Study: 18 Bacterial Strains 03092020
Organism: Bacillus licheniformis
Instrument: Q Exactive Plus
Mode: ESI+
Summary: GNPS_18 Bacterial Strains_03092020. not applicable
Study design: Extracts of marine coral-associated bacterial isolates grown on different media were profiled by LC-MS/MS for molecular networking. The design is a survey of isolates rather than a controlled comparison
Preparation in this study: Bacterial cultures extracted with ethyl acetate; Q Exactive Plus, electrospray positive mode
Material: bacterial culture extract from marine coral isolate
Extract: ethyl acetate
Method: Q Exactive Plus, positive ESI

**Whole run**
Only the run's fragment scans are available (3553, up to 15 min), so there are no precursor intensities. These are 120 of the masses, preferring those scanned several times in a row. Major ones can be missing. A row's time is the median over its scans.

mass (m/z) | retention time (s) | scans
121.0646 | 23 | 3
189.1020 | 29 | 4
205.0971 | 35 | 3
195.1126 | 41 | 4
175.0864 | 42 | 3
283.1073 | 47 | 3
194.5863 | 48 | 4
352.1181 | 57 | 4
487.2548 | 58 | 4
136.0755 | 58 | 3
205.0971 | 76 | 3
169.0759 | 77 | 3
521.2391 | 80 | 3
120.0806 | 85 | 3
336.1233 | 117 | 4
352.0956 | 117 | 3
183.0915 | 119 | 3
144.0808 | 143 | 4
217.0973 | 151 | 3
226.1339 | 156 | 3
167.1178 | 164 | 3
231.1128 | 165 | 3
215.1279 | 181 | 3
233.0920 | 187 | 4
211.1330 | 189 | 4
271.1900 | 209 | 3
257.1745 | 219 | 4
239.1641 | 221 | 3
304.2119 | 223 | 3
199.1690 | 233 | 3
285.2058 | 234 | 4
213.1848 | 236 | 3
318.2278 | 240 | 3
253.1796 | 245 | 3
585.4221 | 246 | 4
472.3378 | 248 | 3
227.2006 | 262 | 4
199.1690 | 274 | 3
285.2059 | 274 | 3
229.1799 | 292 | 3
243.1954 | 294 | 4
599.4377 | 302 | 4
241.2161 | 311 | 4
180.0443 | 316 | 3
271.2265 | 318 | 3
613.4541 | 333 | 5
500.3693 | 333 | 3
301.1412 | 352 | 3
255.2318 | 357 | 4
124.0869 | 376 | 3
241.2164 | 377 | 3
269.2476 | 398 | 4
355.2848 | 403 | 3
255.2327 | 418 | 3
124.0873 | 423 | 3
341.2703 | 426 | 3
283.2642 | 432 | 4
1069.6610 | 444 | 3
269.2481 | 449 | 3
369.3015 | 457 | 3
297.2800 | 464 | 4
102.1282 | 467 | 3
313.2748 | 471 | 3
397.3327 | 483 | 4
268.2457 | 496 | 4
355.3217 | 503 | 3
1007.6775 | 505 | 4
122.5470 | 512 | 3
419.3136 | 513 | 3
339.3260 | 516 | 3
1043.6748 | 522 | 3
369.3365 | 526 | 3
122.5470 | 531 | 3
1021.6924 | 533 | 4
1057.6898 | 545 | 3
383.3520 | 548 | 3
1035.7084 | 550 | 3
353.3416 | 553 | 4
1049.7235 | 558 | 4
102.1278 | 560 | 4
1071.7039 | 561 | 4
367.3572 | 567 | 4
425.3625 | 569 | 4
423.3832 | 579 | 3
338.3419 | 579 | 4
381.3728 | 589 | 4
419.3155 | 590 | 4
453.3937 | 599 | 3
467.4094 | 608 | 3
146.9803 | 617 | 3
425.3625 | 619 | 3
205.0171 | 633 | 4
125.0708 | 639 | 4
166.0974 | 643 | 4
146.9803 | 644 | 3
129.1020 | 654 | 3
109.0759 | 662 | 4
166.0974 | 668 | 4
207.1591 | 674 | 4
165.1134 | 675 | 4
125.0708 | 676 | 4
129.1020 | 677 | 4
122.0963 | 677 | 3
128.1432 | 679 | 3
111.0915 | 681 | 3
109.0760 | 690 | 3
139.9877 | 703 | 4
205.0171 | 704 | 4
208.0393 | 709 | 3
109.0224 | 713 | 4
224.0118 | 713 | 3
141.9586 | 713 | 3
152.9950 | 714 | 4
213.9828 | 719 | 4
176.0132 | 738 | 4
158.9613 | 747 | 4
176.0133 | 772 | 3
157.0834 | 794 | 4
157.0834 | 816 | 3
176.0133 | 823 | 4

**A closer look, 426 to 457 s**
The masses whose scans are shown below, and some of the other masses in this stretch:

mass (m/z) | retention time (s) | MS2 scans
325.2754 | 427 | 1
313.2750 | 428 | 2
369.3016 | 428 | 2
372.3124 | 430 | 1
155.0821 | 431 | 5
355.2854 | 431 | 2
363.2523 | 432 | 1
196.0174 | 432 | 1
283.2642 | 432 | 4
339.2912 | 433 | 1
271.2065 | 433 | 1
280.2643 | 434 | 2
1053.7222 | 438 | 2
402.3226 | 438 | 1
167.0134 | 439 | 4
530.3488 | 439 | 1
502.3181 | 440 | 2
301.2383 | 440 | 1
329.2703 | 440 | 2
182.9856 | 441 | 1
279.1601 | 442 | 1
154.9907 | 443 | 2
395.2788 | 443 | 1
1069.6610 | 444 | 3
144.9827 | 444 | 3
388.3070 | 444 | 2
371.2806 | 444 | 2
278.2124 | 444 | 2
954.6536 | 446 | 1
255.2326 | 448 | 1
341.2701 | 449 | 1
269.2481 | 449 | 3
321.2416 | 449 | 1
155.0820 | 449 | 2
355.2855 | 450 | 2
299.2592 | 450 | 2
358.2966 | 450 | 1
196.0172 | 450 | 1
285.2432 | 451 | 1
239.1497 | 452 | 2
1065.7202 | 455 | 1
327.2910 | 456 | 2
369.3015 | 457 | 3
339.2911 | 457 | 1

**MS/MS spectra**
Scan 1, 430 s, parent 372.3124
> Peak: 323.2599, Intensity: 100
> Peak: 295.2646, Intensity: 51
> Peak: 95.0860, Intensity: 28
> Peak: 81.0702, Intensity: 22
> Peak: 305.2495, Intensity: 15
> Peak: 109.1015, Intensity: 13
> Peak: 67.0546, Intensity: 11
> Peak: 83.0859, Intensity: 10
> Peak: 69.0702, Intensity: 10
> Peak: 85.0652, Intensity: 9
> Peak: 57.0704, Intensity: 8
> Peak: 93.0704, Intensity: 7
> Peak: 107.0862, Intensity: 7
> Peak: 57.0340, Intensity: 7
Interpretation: Ion C21H42NO4+, likely [M+NH4]+ of C21H38O4; structure open.

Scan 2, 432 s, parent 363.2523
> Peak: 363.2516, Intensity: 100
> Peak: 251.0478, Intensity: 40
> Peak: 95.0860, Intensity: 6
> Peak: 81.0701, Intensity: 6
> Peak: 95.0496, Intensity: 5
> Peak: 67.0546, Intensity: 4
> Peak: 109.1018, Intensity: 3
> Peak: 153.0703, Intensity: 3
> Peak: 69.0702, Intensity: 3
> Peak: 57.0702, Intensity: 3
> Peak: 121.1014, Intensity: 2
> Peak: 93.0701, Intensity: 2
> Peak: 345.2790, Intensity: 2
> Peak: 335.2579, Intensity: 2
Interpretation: Ion formula C20H36NaO4+; adduct and structure open. Another ion of the same compound would help confirm this.

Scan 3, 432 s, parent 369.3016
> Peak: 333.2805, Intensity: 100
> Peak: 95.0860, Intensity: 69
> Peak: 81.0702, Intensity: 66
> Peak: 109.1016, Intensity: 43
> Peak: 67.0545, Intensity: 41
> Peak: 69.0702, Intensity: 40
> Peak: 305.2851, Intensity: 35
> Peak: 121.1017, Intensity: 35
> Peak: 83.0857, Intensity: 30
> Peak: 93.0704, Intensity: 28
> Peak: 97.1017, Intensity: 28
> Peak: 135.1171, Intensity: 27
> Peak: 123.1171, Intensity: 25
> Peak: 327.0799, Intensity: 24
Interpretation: Ion formula C22H41O4+; adduct and structure open.
Assigned peaks: 305.2851 C21H37O+ loss of CH2O2 + H2O; 135.1171 C10H15+; 123.1171 C9H15+; 121.1017 C9H13+; 109.1016 C8H13+; 97.1017 C7H13+; 95.0860 C7H11+; 93.0704 C7H9+; 83.0857 C6H11+; 81.0702 C6H9+; 69.0702 C5H9+; 67.0545 C5H7+

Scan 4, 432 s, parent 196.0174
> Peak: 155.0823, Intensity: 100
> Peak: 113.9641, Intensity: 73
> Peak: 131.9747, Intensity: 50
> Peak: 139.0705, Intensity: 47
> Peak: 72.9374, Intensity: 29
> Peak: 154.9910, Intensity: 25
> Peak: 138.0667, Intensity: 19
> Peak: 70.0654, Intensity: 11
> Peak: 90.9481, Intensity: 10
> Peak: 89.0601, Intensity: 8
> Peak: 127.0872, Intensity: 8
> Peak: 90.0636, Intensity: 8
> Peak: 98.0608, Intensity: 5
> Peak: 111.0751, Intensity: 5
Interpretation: Probably not a sample metabolite as such: iron adduct ion, FeC6H10N3O+.

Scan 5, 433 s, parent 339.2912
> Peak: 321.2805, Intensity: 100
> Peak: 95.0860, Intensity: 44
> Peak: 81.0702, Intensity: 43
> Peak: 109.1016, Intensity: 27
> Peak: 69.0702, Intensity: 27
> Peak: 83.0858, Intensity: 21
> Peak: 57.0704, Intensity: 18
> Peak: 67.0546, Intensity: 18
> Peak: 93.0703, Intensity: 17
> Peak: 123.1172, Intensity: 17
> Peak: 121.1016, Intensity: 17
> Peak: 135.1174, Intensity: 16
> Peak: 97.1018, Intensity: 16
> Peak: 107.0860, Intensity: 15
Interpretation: Ion formula C21H39O3+; adduct and structure open. Likely class: Fatty Acyls.
Assigned peaks: 135.1174 C10H15+; 123.1172 C9H15+; 121.1016 C9H13+; 109.1016 C8H13+; 107.0860 C8H11+; 97.1018 C7H13+; 95.0860 C7H11+; 93.0703 C7H9+; 83.0858 C6H11+; 81.0702 C6H9+; 69.0702 C5H9+; 67.0546 C5H7+; 57.0704 C4H9+

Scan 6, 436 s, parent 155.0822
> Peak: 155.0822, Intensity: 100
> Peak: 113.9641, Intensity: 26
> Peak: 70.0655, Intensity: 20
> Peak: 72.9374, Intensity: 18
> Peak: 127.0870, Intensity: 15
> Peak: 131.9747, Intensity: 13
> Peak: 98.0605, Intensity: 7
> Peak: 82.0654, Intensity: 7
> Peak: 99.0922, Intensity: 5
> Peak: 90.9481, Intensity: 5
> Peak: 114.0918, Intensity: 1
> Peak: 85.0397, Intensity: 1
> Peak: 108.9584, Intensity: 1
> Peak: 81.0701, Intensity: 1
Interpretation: Ion formula C7H11N2O2+; adduct and structure open.

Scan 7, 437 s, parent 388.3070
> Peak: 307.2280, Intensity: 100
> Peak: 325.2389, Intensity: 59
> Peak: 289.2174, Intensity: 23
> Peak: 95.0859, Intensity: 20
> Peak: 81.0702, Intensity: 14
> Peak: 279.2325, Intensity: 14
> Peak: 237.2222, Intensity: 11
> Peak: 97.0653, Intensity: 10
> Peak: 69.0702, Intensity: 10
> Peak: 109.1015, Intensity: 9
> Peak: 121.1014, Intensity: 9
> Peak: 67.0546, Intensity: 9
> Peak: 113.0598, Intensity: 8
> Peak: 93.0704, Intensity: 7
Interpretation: Ion C21H42NO5+, likely [M+NH4]+ of C21H38O5; structure open.

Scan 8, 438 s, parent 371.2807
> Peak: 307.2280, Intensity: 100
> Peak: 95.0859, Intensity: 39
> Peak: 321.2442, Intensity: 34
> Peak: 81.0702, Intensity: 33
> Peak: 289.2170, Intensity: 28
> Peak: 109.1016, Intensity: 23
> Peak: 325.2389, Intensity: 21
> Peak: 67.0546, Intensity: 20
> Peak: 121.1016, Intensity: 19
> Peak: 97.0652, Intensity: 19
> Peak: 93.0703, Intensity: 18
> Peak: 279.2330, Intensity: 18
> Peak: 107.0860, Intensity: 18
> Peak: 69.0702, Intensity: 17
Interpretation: Appears at about the same time as scan 7, and the two masses fit one molecule, C21H38O5, as [M+NH4]+ there and [M+H]+ here. So this ion is probably C21H39O5+.
Assigned peaks: 289.2170 C19H29O2+; 121.1016 C9H13+; 109.1016 C8H13+; 107.0860 C8H11+; 97.0652 C6H9O+; 95.0859 C7H11+; 93.0703 C7H9+; 81.0702 C6H9+; 69.0702 C5H9+; 67.0546 C5H7+

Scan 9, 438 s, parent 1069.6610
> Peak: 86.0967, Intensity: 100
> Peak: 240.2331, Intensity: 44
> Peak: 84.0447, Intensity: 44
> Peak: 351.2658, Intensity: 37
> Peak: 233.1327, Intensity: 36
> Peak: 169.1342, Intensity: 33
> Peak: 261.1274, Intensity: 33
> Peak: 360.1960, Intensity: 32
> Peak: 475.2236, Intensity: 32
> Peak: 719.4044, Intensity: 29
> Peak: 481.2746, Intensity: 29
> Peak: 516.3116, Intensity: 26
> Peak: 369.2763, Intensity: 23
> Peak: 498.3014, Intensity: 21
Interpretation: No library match. No confident formula. Low-mass fragments fit 169.1342 C9H17N2O+, 86.0967 C5H12N+, 84.0447 C4H6NO+. Often a marker: 86.0967 (leucine or isoleucine immonium), 84.0447 (glutamate or glutamine fragment); isomers are possible.

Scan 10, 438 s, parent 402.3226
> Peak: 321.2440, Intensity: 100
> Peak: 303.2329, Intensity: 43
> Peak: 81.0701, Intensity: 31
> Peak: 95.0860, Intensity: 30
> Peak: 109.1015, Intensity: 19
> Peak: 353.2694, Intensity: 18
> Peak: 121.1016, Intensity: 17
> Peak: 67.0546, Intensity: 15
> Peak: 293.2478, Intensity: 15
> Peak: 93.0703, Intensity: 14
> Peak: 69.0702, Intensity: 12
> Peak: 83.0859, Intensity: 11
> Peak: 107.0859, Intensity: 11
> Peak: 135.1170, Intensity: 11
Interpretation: Ion C22H44NO5+, likely [M+NH4]+ of C22H40O5; structure open.
Assigned peaks: 353.2694 C21H37O4+; 303.2329 C20H31O2+; 293.2478 C19H33O2+; 135.1170 C10H15+; 121.1016 C9H13+; 109.1015 C8H13+; 107.0859 C8H11+; 95.0860 C7H11+; 93.0703 C7H9+; 83.0859 C6H11+; 81.0701 C6H9+; 69.0702 C5H9+; 67.0546 C5H7+

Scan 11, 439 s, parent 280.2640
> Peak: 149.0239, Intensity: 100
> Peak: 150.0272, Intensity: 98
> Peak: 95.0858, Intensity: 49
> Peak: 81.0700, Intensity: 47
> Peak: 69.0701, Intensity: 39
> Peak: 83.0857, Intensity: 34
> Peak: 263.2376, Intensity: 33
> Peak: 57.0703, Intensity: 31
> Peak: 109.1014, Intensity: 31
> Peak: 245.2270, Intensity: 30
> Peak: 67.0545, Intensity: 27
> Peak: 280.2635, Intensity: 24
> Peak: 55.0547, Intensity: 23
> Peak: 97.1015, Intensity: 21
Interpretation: Ion formula C18H34NO+; adduct and structure open.
Assigned peaks: 280.2635 C18H34NO+ (precursor); 263.2376 C18H31O+ loss of NH3; 245.2270 C18H29+ loss of H2O + NH3; 109.1014 C8H13+; 97.1015 C7H13+; 95.0858 C7H11+; 83.0857 C6H11+; 81.0700 C6H9+; 69.0701 C5H9+; 67.0545 C5H7+; 57.0703 C4H9+; 55.0547 C4H7+

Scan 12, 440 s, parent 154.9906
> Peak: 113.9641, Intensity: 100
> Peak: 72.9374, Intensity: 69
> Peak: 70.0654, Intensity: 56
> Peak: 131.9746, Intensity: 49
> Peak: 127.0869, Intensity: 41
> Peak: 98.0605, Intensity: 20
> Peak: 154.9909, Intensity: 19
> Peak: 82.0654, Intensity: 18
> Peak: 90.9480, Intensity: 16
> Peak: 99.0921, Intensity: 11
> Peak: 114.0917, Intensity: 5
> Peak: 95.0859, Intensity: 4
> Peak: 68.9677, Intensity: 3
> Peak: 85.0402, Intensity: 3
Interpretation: Probably not a sample metabolite as such: iron adduct ion, FeC4H7N2O+.

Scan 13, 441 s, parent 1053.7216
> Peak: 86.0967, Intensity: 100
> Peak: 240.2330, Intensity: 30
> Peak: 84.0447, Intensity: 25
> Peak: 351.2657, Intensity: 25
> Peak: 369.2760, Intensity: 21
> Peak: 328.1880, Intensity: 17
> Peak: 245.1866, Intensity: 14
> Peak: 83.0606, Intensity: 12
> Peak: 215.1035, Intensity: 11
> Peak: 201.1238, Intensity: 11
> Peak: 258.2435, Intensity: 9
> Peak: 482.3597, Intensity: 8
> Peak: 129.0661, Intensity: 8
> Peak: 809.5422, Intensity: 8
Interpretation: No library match. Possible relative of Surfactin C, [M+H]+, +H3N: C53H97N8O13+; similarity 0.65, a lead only. No confident formula. Low-mass fragments fit 129.0661 C5H9N2O2+, 86.0967 C5H12N+, 84.0447 C4H6NO+, 83.0606 C4H7N2+. Often a marker: 86.0967 (leucine or isoleucine immonium), 84.0447 (glutamate or glutamine fragment); isomers are possible.

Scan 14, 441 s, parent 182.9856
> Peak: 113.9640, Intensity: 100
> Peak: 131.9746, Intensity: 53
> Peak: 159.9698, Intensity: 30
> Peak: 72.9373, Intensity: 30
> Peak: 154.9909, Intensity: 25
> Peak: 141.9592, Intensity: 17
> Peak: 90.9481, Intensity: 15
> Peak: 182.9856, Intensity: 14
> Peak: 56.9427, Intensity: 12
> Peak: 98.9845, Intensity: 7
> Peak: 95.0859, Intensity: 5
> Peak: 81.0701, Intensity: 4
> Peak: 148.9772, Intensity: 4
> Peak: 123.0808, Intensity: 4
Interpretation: Reads as inorganic or metal-containing ion. This scan alone may not settle the call.

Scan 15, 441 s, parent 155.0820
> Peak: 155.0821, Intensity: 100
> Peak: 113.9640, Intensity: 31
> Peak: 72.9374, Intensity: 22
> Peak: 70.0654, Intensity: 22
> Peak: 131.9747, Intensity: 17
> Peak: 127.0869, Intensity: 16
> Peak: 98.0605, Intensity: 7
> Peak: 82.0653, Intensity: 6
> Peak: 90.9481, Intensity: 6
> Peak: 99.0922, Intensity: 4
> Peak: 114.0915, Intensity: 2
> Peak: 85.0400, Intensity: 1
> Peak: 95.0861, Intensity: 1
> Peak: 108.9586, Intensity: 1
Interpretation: Ion formula C7H11N2O2+; adduct and structure open.

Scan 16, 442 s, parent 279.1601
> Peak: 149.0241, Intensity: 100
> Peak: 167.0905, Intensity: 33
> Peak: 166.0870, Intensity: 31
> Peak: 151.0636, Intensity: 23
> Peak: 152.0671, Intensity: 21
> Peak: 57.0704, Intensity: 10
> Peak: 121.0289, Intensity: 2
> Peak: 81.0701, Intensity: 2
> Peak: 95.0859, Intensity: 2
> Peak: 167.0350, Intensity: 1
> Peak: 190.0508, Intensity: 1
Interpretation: Tentatively Dibutyl phthalate, CCCCOC(=O)c1ccccc1C(=O)OCCCC or a related isomer (C16H22O4, [M+H]+). Likely class: Benzene and substituted derivatives. This scan alone may not settle the call.
Assigned peaks: 149.0241 C8H5O3+; 57.0704 C4H9+

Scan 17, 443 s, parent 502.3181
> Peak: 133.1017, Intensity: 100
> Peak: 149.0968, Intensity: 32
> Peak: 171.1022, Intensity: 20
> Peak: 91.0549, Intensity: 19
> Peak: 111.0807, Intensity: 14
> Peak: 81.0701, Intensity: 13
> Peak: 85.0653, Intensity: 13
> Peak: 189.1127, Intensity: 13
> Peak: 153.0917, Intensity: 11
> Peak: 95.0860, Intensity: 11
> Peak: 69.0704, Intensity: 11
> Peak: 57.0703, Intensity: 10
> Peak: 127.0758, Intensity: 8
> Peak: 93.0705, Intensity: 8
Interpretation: Tentatively CCCc1ccc(C2OC(C(O)CO)C3OC(c4ccc(CCC)cc4)OC(CCC)C3O2)cc1 (C29H40O6, [M+NH4]+).
Assigned peaks: 189.1127 C9H17O4+; 171.1022 C9H15O3+; 153.0917 C9H13O2+; 149.0968 C10H13O+; 133.1017 C10H13+; 127.0758 C7H11O2+; 111.0807 C7H11O+; 95.0860 C7H11+; 93.0705 C7H9+; 91.0549 C7H7+; 85.0653 C5H9O+; 81.0701 C6H9+; 69.0704 C5H9+; 57.0703 C4H9+
Ranked candidates for C29H40O6 [M+NH4]+: CCCc1ccc(C2OC(C(O)CO)C3OC(c4ccc(CCC)cc4)OC(CCC)C3O2)cc1 58%; something else 42%

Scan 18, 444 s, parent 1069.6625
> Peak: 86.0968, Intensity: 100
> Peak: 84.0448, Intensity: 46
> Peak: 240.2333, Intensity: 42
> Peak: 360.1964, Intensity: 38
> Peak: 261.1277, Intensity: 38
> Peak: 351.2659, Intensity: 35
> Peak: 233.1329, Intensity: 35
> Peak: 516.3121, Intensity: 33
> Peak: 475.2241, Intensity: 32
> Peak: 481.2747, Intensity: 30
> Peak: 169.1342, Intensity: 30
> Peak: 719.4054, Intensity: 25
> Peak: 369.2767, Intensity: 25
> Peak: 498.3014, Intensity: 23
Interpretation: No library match. No confident formula. Low-mass fragments fit 169.1342 C9H17N2O+, 86.0968 C5H12N+, 84.0448 C4H6NO+. Often a marker: 86.0968 (leucine or isoleucine immonium), 84.0448 (glutamate or glutamine fragment); isomers are possible.

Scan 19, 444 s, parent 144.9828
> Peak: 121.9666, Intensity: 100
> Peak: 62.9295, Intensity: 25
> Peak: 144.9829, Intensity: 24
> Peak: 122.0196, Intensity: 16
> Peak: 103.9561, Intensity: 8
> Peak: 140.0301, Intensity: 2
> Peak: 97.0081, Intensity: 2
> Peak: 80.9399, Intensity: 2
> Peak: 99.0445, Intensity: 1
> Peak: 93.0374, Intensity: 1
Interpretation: Reads as inorganic or metal-containing ion.

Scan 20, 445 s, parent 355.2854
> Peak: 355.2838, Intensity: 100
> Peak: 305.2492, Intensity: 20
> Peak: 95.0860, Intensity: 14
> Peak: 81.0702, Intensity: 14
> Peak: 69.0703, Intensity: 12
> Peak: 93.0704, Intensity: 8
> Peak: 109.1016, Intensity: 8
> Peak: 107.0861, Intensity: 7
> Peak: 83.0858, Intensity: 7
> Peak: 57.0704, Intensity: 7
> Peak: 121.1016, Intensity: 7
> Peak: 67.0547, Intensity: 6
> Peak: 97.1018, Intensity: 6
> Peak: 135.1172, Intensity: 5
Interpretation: Ion formula C21H39O4+; adduct and structure open.
Assigned peaks: 355.2838 C21H39O4+ (precursor); 135.1172 C10H15+; 121.1016 C9H13+; 109.1016 C8H13+; 107.0861 C8H11+; 97.1018 C7H13+; 95.0860 C7H11+; 93.0704 C7H9+; 83.0858 C6H11+; 81.0702 C6H9+; 69.0703 C5H9+; 67.0547 C5H7+; 57.0704 C4H9+

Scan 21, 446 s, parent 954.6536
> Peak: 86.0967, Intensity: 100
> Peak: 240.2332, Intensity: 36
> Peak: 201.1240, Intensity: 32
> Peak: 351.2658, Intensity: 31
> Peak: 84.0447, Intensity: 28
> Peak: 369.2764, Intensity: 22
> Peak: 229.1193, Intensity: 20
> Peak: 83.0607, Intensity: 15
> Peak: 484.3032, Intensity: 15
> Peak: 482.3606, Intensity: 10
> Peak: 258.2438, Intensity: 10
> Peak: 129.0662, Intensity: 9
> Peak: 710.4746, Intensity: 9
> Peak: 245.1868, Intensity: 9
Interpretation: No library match. No confident formula. Low-mass fragments fit 129.0662 C5H9N2O2+, 86.0967 C5H12N+, 84.0447 C4H6NO+, 83.0607 C4H7N2+. Often a marker: 86.0967 (leucine or isoleucine immonium), 84.0447 (glutamate or glutamine fragment); isomers are possible.

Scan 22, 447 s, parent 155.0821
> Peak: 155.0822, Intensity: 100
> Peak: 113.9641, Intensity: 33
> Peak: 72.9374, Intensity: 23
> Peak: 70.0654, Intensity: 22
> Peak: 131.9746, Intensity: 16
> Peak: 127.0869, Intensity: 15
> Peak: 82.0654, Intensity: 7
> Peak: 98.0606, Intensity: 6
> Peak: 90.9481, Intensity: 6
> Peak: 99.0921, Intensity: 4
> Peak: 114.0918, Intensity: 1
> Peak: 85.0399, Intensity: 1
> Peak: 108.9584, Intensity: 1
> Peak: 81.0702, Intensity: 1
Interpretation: Ion formula C7H11N2O2+; adduct and structure open.

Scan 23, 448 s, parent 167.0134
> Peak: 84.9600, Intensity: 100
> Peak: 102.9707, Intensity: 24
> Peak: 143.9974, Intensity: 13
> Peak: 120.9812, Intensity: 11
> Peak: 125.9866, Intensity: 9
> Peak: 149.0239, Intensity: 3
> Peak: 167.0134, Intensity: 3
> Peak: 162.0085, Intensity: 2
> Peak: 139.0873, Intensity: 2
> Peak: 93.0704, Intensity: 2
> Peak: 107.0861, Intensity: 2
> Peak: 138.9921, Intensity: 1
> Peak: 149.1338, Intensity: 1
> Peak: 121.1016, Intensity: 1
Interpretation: Reads as inorganic or metal-containing ion.

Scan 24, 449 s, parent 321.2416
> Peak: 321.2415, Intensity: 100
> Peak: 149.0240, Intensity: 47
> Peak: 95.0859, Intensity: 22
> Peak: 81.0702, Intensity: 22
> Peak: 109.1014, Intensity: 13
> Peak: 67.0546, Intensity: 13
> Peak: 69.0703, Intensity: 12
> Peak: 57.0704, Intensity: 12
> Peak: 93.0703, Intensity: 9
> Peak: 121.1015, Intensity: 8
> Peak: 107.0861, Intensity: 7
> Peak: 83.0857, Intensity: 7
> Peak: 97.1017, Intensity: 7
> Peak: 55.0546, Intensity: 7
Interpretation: Ion formula C20H33O3+; adduct and structure open.
Assigned peaks: 321.2415 C20H33O3+ (precursor); 121.1015 C9H13+; 109.1014 C8H13+; 107.0861 C8H11+; 97.1017 C7H13+; 95.0859 C7H11+; 93.0703 C7H9+; 83.0857 C6H11+; 81.0702 C6H9+; 69.0703 C5H9+; 67.0546 C5H7+; 57.0704 C4H9+; 55.0546 C4H7+

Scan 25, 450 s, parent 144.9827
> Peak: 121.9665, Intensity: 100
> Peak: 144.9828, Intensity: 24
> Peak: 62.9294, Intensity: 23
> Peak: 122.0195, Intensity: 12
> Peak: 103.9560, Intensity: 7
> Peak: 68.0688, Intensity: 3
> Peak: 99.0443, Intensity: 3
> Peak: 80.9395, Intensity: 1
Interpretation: Reads as inorganic or metal-containing ion.

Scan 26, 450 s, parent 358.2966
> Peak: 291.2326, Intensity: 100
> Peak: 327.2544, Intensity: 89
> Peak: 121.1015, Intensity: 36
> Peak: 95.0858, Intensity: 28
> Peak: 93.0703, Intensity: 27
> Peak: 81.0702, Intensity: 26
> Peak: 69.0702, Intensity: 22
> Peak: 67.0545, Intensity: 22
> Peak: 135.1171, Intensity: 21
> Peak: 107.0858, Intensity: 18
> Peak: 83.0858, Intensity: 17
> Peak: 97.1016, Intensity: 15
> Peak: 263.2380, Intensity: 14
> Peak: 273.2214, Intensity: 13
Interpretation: A weak lead: FA 19:2;O2 methyl ester, C20H36O4, [M+NH4]+.
Assigned peaks: 291.2326 C19H31O2+; 273.2214 C19H29O+; 135.1171 C10H15+; 121.1015 C9H13+; 107.0858 C8H11+; 97.1016 C7H13+; 95.0858 C7H11+; 93.0703 C7H9+; 83.0858 C6H11+; 81.0702 C6H9+; 69.0702 C5H9+; 67.0545 C5H7+

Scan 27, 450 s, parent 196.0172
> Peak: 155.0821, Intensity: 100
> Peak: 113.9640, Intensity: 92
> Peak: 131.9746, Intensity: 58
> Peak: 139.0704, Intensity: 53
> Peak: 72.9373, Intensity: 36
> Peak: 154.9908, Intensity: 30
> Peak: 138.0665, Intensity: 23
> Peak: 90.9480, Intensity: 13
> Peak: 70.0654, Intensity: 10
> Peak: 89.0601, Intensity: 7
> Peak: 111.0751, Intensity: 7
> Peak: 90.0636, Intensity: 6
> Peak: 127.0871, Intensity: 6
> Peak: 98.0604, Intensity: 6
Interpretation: Probably not a sample metabolite as such: iron adduct ion, FeC6H10N3O+.

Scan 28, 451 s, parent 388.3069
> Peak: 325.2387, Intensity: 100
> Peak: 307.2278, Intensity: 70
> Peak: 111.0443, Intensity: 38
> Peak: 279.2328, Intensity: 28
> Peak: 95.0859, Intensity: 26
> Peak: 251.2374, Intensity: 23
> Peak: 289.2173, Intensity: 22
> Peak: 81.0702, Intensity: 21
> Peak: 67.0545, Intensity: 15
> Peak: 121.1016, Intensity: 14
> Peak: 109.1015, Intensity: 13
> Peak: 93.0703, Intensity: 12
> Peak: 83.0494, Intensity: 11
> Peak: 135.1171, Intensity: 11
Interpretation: Ion C21H42NO5+, likely [M+NH4]+ of C21H38O5; structure open.
Assigned peaks: 307.2278 C19H31O3+; 289.2173 C19H29O2+; 279.2328 C18H31O2+; 251.2374 C17H31O+; 135.1171 C10H15+; 121.1016 C9H13+; 111.0443 C6H7O2+; 109.1015 C8H13+; 95.0859 C7H11+; 93.0703 C7H9+; 83.0494 C5H7O+; 81.0702 C6H9+; 67.0545 C5H7+

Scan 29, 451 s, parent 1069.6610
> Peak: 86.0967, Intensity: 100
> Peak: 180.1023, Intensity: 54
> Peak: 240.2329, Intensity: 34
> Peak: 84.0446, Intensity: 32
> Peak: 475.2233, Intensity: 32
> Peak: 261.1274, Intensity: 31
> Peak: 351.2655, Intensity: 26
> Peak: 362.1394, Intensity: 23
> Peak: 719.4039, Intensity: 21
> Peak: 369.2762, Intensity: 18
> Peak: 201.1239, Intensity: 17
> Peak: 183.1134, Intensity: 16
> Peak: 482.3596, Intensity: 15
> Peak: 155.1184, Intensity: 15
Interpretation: Best ion formula, uncertain: C49H89N12O14+.
Assigned peaks: 719.4039 C29H55N10O11+; 351.2655 C20H35N2O3+; 240.2329 C15H30NO+; 201.1239 C9H17N2O3+; 183.1134 C9H15N2O2+; 180.1023 C10H14NO2+; 155.1184 C8H15N2O+; 86.0967 C5H12N+; 84.0446 C4H6NO+

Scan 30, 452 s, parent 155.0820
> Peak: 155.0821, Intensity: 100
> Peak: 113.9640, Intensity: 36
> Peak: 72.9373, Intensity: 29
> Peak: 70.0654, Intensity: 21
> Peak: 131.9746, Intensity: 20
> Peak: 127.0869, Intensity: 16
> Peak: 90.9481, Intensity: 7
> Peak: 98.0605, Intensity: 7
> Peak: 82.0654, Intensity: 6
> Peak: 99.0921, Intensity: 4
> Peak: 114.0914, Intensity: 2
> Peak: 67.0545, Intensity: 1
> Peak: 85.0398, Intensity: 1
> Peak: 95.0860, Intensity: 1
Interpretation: Ion formula C7H11N2O2+; adduct and structure open.

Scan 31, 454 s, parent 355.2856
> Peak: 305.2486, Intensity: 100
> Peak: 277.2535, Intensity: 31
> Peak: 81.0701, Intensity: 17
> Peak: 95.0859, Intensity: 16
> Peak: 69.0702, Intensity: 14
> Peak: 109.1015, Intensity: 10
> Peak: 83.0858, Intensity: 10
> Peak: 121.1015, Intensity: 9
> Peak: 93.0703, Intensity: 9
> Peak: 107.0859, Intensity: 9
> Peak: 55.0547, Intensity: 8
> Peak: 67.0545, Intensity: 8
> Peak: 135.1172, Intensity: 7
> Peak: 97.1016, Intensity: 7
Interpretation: Ion C21H39O4+, likely [M+H]+ of C21H38O4; structure open.
Assigned peaks: 305.2486 C20H33O2+; 277.2535 C19H33O+ loss of C2H6O3; 135.1172 C10H15+; 121.1015 C9H13+; 109.1015 C8H13+; 107.0859 C8H11+; 97.1016 C7H13+; 95.0859 C7H11+; 93.0703 C7H9+; 83.0858 C6H11+; 81.0701 C6H9+; 69.0702 C5H9+; 67.0545 C5H7+; 55.0547 C4H7+

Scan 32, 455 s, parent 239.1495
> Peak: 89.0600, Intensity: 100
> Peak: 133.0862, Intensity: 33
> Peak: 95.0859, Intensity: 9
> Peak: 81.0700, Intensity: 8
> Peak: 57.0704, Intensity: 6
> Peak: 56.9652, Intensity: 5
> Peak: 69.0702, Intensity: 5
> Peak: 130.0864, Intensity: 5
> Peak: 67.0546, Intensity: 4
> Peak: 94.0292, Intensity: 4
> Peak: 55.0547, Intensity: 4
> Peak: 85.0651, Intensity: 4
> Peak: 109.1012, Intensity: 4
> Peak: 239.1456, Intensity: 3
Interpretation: [M+H]+ of C10H22O6, probably pentaethylene glycol, OCCOCCOCCOCCOCCO.
Assigned peaks: 133.0862 C6H13O3+; 95.0859 C7H11+; 89.0600 C4H9O2+; 81.0700 C6H9+; 69.0702 C5H9+; 67.0546 C5H7+; 57.0704 C4H9+
Ranked candidates for C10H22O6 [M+H]+: pentaethylene glycol, OCCOCCOCCOCCOCCO 85%; something else 15%

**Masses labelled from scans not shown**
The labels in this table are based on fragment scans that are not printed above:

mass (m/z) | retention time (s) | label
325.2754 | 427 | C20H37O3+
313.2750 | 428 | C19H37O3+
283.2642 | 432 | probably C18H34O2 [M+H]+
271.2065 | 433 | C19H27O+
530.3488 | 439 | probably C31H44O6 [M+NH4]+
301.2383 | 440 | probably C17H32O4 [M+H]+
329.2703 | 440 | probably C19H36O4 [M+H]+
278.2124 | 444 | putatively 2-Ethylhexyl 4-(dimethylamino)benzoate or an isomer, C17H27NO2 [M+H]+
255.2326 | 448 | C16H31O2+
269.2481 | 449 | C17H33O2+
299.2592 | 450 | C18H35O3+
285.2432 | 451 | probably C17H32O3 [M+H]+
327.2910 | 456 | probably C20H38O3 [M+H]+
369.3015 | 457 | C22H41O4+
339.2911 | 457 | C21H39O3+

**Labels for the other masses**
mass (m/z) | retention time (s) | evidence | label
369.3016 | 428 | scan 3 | C22H41O4+
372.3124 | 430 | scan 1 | probably C21H38O4 [M+NH4]+
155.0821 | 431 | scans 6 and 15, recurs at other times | probably C7H11N2O2+ (perhaps background, or a peak's tail)
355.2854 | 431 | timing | probably [M+H]+ of the molecule that gives 372.3124 (C21H38O4)
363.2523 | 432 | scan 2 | probably C20H36NaO4+
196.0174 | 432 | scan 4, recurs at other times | probably an iron adduct ion (perhaps background, or a peak's tail)
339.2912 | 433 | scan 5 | C21H39O3+
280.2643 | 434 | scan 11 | C18H34NO+
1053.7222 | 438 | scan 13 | unknown
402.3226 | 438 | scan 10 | probably C22H40O5 [M+NH4]+
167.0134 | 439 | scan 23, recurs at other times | probably an inorganic or metal-containing ion (perhaps background, or a peak's tail)
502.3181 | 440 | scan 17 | tentatively CCCc1ccc(C2OC(C(O)CO)C3OC(c4ccc(CCC)cc4)OC(CCC)C3O2)cc1, C29H40O6 [M+NH4]+
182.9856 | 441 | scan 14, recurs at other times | probably an inorganic or metal-containing ion (perhaps background, or a peak's tail)
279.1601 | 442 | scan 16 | tentatively Dibutyl phthalate or an isomer, C16H22O4 [M+H]+, usually a lab contaminant
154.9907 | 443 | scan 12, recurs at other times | probably an iron adduct ion (perhaps background, or a peak's tail)
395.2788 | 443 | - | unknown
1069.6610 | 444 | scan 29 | tentatively C49H89N12O14+
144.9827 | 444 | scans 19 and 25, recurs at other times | probably an inorganic or metal-containing ion (perhaps background, or a peak's tail)
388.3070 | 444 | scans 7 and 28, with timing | probably [M+NH4]+ of the molecule that gives 371.2806 (C21H38O5)
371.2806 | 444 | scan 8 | probably C21H38O5 [M+H]+
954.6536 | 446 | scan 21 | unknown
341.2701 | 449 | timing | probably [M+H]+ of the molecule that gives 358.2966 (tentatively FA 19:2;O2 methyl ester)
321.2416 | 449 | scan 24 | C20H33O3+
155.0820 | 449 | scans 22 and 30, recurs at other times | probably C7H11N2O2+ (perhaps background, or a peak's tail)
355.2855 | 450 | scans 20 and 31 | probably C21H38O4 [M+H]+
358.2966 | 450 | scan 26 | tentatively FA 19:2;O2 methyl ester, C20H36O4 [M+NH4]+
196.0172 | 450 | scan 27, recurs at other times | probably an iron adduct ion (perhaps background, or a peak's tail)
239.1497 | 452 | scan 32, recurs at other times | likely pentaethylene glycol, C10H22O6 [M+H]+, usually a lab contaminant (perhaps background, or a peak's tail)
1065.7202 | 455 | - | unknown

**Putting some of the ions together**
- At 430 s, 2 masses probably come from one molecule, C21H38O4: 372.3124 [M+NH4]+ and 355.2854 [M+H]+.
- At 444 s, 2 masses probably come from one molecule, C21H38O5: 371.2806 [M+H]+ and 388.3070 [M+NH4]+.
- At 450 s, 2 masses probably come from one molecule, tentatively FA 19:2;O2 methyl ester (C20H36O4): 358.2966 [M+NH4]+ and 341.2701 [M+H]+.